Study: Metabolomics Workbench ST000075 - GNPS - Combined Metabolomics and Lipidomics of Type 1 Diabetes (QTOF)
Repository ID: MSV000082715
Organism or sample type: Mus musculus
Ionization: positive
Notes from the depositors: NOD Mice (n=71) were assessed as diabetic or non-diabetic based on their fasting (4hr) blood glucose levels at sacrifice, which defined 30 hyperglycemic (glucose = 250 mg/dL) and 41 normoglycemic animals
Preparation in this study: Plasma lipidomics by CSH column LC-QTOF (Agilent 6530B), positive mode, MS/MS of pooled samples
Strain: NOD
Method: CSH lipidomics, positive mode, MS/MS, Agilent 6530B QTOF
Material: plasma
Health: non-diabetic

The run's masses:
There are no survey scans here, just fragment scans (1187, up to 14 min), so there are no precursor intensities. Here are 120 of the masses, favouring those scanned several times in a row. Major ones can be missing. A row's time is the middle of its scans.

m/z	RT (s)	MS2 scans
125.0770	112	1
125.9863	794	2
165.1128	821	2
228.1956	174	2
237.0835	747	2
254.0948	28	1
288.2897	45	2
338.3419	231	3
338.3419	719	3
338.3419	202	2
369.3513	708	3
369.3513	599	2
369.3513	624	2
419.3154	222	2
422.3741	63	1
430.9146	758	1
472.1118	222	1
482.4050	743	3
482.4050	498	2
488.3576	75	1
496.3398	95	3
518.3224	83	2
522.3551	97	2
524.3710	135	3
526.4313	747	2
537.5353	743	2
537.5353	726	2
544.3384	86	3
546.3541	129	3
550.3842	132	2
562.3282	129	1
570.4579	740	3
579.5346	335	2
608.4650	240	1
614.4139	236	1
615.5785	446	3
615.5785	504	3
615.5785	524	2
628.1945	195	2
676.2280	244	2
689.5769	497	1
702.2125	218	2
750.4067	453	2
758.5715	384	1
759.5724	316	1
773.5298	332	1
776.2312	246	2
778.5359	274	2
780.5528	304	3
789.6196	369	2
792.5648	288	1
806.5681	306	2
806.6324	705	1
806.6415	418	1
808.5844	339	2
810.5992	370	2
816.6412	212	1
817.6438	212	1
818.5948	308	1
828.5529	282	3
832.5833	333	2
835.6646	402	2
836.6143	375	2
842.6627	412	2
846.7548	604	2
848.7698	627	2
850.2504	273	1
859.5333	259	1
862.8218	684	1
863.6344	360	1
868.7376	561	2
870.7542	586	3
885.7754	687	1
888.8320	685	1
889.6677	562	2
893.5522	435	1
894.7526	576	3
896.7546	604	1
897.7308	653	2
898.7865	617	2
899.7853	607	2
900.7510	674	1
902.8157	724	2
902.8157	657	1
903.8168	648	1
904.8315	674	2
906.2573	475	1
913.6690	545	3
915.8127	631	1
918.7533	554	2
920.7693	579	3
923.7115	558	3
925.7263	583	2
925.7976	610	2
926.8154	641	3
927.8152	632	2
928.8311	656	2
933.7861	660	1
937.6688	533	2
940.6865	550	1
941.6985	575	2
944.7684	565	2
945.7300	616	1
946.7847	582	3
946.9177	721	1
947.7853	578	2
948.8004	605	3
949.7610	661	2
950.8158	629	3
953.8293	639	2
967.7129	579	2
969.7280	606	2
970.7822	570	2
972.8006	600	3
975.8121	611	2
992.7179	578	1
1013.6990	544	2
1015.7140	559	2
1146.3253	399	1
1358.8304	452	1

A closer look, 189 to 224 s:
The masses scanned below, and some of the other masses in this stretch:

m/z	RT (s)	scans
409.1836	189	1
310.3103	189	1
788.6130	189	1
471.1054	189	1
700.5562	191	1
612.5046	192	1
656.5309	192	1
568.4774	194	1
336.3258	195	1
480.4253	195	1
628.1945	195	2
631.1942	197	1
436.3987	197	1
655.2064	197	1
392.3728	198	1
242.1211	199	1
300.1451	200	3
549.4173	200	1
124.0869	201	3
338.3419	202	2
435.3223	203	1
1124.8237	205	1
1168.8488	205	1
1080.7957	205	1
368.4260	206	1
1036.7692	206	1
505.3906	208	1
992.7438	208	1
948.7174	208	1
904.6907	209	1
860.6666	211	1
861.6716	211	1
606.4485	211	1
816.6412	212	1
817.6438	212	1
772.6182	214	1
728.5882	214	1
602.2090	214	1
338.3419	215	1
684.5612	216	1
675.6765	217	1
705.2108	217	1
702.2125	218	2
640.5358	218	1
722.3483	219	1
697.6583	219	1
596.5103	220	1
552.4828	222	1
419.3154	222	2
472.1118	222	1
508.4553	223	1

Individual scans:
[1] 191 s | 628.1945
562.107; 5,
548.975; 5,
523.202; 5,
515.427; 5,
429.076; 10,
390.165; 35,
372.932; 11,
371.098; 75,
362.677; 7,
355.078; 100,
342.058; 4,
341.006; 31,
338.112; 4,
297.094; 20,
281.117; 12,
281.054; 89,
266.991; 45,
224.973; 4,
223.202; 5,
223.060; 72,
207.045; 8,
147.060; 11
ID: Reads as siloxane background ion. A better scan would help confirm this.

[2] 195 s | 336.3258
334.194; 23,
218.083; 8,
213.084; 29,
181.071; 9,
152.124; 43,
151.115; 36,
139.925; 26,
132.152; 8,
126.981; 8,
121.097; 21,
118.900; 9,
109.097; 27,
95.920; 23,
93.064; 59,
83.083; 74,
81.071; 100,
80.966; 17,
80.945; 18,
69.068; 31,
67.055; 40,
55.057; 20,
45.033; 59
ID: Best ion formula, uncertain: C22H42NO+. Some main peaks are unassigned, so the spectrum may be mixed.

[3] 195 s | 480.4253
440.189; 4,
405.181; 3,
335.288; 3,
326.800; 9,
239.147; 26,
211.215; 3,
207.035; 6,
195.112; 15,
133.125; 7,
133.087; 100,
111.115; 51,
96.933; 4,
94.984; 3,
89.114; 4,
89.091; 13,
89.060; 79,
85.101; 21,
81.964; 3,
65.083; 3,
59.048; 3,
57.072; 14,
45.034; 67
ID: Tentatively 2-[2-[2-[2-(2-hexadecoxyethoxy)ethoxy]ethoxy]ethoxy]ethanol, CCCCCCCCCCCCCCCCOCCOCCOCCOCCOCCO or a related isomer (C26H54O6, [M+NH4]+).
Candidates for C26H54O6 [M+NH4]+, with the chance of each: 2-[2-[2-[2-(2-hexadecoxyethoxy)ethoxy]ethoxy]ethoxy]ethanol, CCCCCCCCCCCCCCCCOCCOCCOCCOCCOCCO: 34%; CCCCCCCCCCOCCOCCOCCOCCOCCOCCCCCC: 16%; CCCCCCCCOCCOCCOCCOCCOCCOCCCCCCCC: 10%; none of these: 40%
Assigned peaks: m/z 85.101 C6H13+

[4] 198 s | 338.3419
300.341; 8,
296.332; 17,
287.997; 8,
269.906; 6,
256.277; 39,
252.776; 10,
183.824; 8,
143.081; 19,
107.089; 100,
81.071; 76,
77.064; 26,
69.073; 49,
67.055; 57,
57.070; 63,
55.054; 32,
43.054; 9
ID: Best ion formula, uncertain: C22H44NO+.

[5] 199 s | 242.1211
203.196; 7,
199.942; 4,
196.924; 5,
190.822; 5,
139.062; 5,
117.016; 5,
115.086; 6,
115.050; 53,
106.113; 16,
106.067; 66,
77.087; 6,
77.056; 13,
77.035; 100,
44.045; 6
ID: By mass alone: 115.086 C5H11N2O+, 115.050 C4H7N2O2+.

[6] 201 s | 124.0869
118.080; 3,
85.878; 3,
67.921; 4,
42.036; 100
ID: Ion C6H10N3+, likely [M+H]+ of C6H9N3; structure open. Some main peaks are unassigned, so the spectrum may be mixed.

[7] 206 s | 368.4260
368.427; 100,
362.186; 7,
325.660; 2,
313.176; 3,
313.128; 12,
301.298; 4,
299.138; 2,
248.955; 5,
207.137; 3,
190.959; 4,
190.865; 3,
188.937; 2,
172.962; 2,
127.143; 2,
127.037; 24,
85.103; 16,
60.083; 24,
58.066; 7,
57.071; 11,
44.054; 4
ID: Ion C25H54N+, likely [M]+ of C25H54N; structure open.

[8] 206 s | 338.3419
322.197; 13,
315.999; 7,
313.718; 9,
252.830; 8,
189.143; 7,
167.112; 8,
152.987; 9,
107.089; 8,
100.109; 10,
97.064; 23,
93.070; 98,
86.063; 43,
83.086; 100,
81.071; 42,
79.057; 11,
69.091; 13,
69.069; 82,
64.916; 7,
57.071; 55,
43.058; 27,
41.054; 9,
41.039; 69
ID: Best ion formula, uncertain: C22H44NO+.
Assigned peaks: m/z 97.064 C6H9O+; m/z 93.070 C7H9+; m/z 83.086 C6H11+; m/z 41.039 C3H5+

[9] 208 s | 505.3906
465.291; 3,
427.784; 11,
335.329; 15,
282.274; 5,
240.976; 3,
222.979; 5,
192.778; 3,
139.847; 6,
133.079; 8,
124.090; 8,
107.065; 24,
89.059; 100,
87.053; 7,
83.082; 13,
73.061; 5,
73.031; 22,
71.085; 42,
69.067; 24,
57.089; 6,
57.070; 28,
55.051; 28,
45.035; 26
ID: By mass alone: 89.059 C4H9O2+, 71.085 C5H11+, 57.070 C4H9+. Often a marker: 89.059 (polyethylene glycol unit); isomers are possible. Formula candidates: C31H53O5+ 0.12.

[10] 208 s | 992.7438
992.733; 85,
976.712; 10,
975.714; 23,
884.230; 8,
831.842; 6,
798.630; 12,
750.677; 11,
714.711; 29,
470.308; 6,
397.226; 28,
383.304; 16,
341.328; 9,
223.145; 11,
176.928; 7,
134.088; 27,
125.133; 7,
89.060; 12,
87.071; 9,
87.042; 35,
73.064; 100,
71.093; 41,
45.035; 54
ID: Losses from the precursor: NH3 to 975.714. By mass alone: 125.133 C9H17+, 89.060 C4H9O2+.

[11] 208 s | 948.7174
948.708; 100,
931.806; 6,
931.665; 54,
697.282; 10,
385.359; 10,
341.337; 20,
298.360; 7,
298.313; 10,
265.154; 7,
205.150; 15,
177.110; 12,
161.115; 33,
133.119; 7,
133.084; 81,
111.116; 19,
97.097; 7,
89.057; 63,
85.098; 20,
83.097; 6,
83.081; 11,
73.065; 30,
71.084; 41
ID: By mass alone: 111.116 C8H15+, 73.065 C4H9O+.

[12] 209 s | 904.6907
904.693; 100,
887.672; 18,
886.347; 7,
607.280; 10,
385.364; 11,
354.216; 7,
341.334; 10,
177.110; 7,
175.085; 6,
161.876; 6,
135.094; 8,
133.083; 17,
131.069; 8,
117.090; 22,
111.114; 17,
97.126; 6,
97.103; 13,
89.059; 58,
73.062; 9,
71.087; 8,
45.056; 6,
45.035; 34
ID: By mass alone: 89.059 C4H9O2+. Often a marker: 89.059 (polyethylene glycol unit); isomers are possible.

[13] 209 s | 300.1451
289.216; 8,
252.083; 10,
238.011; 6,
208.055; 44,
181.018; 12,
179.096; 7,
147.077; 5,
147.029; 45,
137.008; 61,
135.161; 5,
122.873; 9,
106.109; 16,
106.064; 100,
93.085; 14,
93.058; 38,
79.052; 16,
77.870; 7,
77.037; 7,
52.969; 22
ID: By mass alone: 106.064 C7H8N+. Formula candidates: C14H22NO6+ 0.11.

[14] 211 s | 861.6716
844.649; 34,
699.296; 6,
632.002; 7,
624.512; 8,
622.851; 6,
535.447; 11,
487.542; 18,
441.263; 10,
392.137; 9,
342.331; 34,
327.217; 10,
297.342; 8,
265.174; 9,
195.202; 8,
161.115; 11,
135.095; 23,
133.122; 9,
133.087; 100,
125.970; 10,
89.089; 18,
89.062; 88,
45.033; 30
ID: By mass alone: 133.122 C7H17O2+, 45.033 C2H5O+.

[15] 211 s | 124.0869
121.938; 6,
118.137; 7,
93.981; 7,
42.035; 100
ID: Ion C6H10N3+, likely [M+H]+ of C6H9N3; structure open.

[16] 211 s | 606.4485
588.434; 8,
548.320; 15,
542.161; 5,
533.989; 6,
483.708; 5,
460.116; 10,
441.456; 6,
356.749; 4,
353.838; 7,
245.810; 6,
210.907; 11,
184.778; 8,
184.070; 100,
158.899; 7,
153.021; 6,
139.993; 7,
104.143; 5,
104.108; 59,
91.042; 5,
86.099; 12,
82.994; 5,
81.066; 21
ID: The ion is C32H65NO7P+.

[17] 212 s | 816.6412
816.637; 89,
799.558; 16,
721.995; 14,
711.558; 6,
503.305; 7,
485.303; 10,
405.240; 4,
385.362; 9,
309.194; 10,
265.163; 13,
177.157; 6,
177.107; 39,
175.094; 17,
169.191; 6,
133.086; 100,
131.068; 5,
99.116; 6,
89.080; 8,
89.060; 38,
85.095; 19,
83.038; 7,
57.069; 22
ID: Tentatively CCCCCCCCCCCCCCCCCCOCCOCCOCCOCCOCCOCCOCCOCCOCCOCCOCCOCCO or a related isomer (C42H86O13, [M+NH4]+).
Candidates for C42H86O13 [M+NH4]+, with the chance of each: CCCCCCCCCCCCCCCCCCOCCOCCOCCOCCOCCOCCOCCOCCOCCOCCOCCOCCO: 38%; CCCCCCCCCOCCOCCOCCOCCOCCOCCOCCOCCOCCOCCOCCOCCOCCCCCCCCC: 11%; none of these: 51%
Assigned peaks: m/z 816.637 C42H90NO13+ (precursor); m/z 711.558 C38H79O11+; m/z 503.305 C22H47O12+; m/z 265.163 C12H25O6+; m/z 133.086 C6H13O3+; m/z 89.060 C4H9O2+

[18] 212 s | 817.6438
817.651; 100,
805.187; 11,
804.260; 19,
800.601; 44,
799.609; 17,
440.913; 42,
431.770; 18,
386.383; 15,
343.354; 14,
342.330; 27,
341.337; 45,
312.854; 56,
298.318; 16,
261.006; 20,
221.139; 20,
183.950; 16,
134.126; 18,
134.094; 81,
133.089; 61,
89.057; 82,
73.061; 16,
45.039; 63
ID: Best ion formula, uncertain: C42H90NO13+. The selected precursor is its M+1 isotope peak.

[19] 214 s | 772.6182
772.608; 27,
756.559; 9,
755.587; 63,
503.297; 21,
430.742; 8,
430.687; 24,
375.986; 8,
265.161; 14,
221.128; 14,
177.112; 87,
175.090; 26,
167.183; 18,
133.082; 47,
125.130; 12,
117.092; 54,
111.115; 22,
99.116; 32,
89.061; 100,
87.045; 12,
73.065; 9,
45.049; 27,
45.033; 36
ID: Best ion formula, uncertain: C40H86NO12+. A better scan would help confirm this.

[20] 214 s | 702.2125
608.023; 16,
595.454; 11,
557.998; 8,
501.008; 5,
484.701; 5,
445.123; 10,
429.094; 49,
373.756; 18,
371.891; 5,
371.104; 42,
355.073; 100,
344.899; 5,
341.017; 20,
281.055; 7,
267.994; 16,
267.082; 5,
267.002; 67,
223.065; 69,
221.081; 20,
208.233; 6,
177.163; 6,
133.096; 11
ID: Reads as siloxane background ion. A better scan would help confirm this.

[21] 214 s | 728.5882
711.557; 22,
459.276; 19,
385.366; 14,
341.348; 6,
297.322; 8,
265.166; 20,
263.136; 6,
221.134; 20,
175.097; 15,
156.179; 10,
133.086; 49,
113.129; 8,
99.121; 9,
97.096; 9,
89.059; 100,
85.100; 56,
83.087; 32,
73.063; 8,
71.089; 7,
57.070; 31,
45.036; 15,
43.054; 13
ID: Best ion formula, uncertain: C38H82NO11+.
Assigned peaks: m/z 385.366 C24H49O3+; m/z 265.166 C15H23NO3+•; m/z 175.097 C8H15O4+; m/z 57.070 C4H9+; m/z 43.054 C3H7+

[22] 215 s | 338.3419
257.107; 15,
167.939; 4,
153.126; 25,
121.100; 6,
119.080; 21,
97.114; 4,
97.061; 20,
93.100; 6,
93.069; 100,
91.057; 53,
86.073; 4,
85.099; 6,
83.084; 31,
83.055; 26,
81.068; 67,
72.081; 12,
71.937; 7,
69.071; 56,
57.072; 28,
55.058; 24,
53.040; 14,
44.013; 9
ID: Best ion formula, uncertain: C22H44NO+. A better scan would help confirm this. Some main peaks are unassigned, so the spectrum may be mixed.

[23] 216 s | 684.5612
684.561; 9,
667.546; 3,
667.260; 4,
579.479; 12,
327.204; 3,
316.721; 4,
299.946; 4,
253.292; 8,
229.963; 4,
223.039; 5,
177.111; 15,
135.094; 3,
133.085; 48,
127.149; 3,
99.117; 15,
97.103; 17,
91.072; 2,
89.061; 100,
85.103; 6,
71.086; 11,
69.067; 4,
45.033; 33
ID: Ion C36H78NO10+, likely [M+NH4]+ of C36H74O10; structure open.

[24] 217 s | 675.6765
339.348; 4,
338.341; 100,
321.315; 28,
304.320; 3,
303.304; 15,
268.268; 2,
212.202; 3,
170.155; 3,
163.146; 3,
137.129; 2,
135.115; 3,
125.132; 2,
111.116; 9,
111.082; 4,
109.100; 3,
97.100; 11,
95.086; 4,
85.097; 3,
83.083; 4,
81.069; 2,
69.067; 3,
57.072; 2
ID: The ion is C44H87N2O2+.
Assigned peaks: m/z 338.341 C22H44NO+; m/z 321.315 C22H41O+; m/z 303.304 C22H39+; m/z 95.086 C7H11+

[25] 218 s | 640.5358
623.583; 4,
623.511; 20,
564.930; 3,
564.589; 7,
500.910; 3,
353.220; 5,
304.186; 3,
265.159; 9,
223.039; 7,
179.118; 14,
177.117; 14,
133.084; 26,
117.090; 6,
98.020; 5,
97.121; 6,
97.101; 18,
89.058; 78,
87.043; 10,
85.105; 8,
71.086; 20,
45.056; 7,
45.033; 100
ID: Best ion formula, uncertain: C34H74NO9+. A better scan would help confirm this.
Candidates for C34H70O9 [M+NH4]+, with the chance of each: CCCCCCCCCCCCCCCCCCOCCOCCOCCOCCOCCOCCOCCOCCO: 24%; CCCCCCCCCCOCCOCCOCCOCCOCCOCCOCCOCCOCCCCCCCC: 5%; CCCCCCCCCCCCCOCCOCCOCCOCCOCCOCCOCCOCCOCCCCC: 4%; none of these: 67%
Assigned peaks: m/z 623.511 C34H71O9+ loss of NH3; m/z 97.101 C7H13+; m/z 71.086 C5H11+; m/z 45.033 C2H5O+

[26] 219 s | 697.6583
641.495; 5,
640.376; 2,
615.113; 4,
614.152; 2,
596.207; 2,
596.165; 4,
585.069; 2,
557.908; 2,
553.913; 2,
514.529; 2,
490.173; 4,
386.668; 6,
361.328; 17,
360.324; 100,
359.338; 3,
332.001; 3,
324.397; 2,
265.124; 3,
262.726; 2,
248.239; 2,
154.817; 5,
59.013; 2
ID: The ion is C44H86N2NaO2+. Another ion of the same compound would help confirm this.
Assigned peaks: m/z 360.324 C22H43NNaO+

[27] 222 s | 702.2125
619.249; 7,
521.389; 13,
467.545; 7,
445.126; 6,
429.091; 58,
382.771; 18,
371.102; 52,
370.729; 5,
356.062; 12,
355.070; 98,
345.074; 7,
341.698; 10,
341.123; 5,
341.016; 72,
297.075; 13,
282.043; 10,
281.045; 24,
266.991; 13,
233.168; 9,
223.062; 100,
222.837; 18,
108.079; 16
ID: Reads as siloxane background ion. A better scan would help confirm this.

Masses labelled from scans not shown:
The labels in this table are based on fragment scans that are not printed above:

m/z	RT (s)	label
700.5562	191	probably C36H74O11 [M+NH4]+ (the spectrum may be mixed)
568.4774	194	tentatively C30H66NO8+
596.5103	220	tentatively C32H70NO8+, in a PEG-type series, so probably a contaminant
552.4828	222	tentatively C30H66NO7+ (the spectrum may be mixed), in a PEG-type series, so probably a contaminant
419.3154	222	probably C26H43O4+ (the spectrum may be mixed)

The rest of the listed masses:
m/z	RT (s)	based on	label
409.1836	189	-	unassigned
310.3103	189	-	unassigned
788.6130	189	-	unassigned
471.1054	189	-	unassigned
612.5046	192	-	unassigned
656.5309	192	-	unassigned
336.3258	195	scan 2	tentatively C22H42NO+ (the spectrum may be mixed)
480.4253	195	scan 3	tentatively 2-[2-[2-[2-(2-hexadecoxyethoxy)ethoxy]ethoxy]ethoxy]ethanol or an isomer, C26H54O6 [M+NH4]+, usually a lab contaminant
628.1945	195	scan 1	probably a siloxane background ion
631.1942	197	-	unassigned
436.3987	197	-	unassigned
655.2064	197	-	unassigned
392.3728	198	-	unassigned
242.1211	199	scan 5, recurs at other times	unassigned (perhaps background, or a peak's tail)
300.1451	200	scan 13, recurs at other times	unassigned (perhaps background, or a peak's tail)
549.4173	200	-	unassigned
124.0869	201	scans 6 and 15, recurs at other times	probably C6H9N3 [M+H]+ (the spectrum may be mixed) (perhaps background, or a peak's tail)
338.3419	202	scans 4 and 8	tentatively C22H44NO+
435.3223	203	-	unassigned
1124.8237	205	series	likely a PEG-type polymer or detergent, one of a series 44.026 Da apart in neutral mass
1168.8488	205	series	likely a PEG-type polymer or detergent, one of a series 44.026 Da apart in neutral mass
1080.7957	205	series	likely a PEG-type polymer or detergent, one of a series 44.026 Da apart in neutral mass
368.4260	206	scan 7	probably C25H54N [M]+
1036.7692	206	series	likely a PEG-type polymer or detergent, one of a series 44.026 Da apart in neutral mass
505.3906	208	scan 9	unassigned
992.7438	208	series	likely a PEG-type polymer or detergent, one of a series 44.026 Da apart in neutral mass
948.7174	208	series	likely a PEG-type polymer or detergent, one of a series 44.026 Da apart in neutral mass
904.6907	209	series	likely a PEG-type polymer or detergent, one of a series 44.026 Da apart in neutral mass
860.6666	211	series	likely a PEG-type polymer or detergent, one of a series 44.026 Da apart in neutral mass
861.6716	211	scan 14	unassigned
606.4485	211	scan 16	probably C32H65NO7P+
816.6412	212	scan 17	tentatively CCCCCCCCCCCCCCCCCCOCCOCCOCCOCCOCCOCCOCCOCCOCCOCCOCCOCCO or an isomer, C42H86O13 [M+NH4]+, usually a lab contaminant
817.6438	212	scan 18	perhaps an isotope peak of C42H90NO13+
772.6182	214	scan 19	tentatively C40H86NO12+
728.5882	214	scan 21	tentatively C38H82NO11+, in a PEG-type series, so probably a contaminant
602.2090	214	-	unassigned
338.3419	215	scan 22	tentatively C22H44NO+ (the spectrum may be mixed)
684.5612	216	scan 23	probably C36H74O10 [M+NH4]+, in a PEG-type series, so probably a contaminant
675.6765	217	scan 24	C44H87N2O2+
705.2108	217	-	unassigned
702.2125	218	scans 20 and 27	probably a siloxane background ion
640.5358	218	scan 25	tentatively C34H74NO9+, in a PEG-type series, so probably a contaminant
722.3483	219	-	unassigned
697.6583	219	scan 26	probably C44H86N2NaO2+
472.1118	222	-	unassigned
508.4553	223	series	likely a PEG-type polymer or detergent, one of a series 44.026 Da apart in neutral mass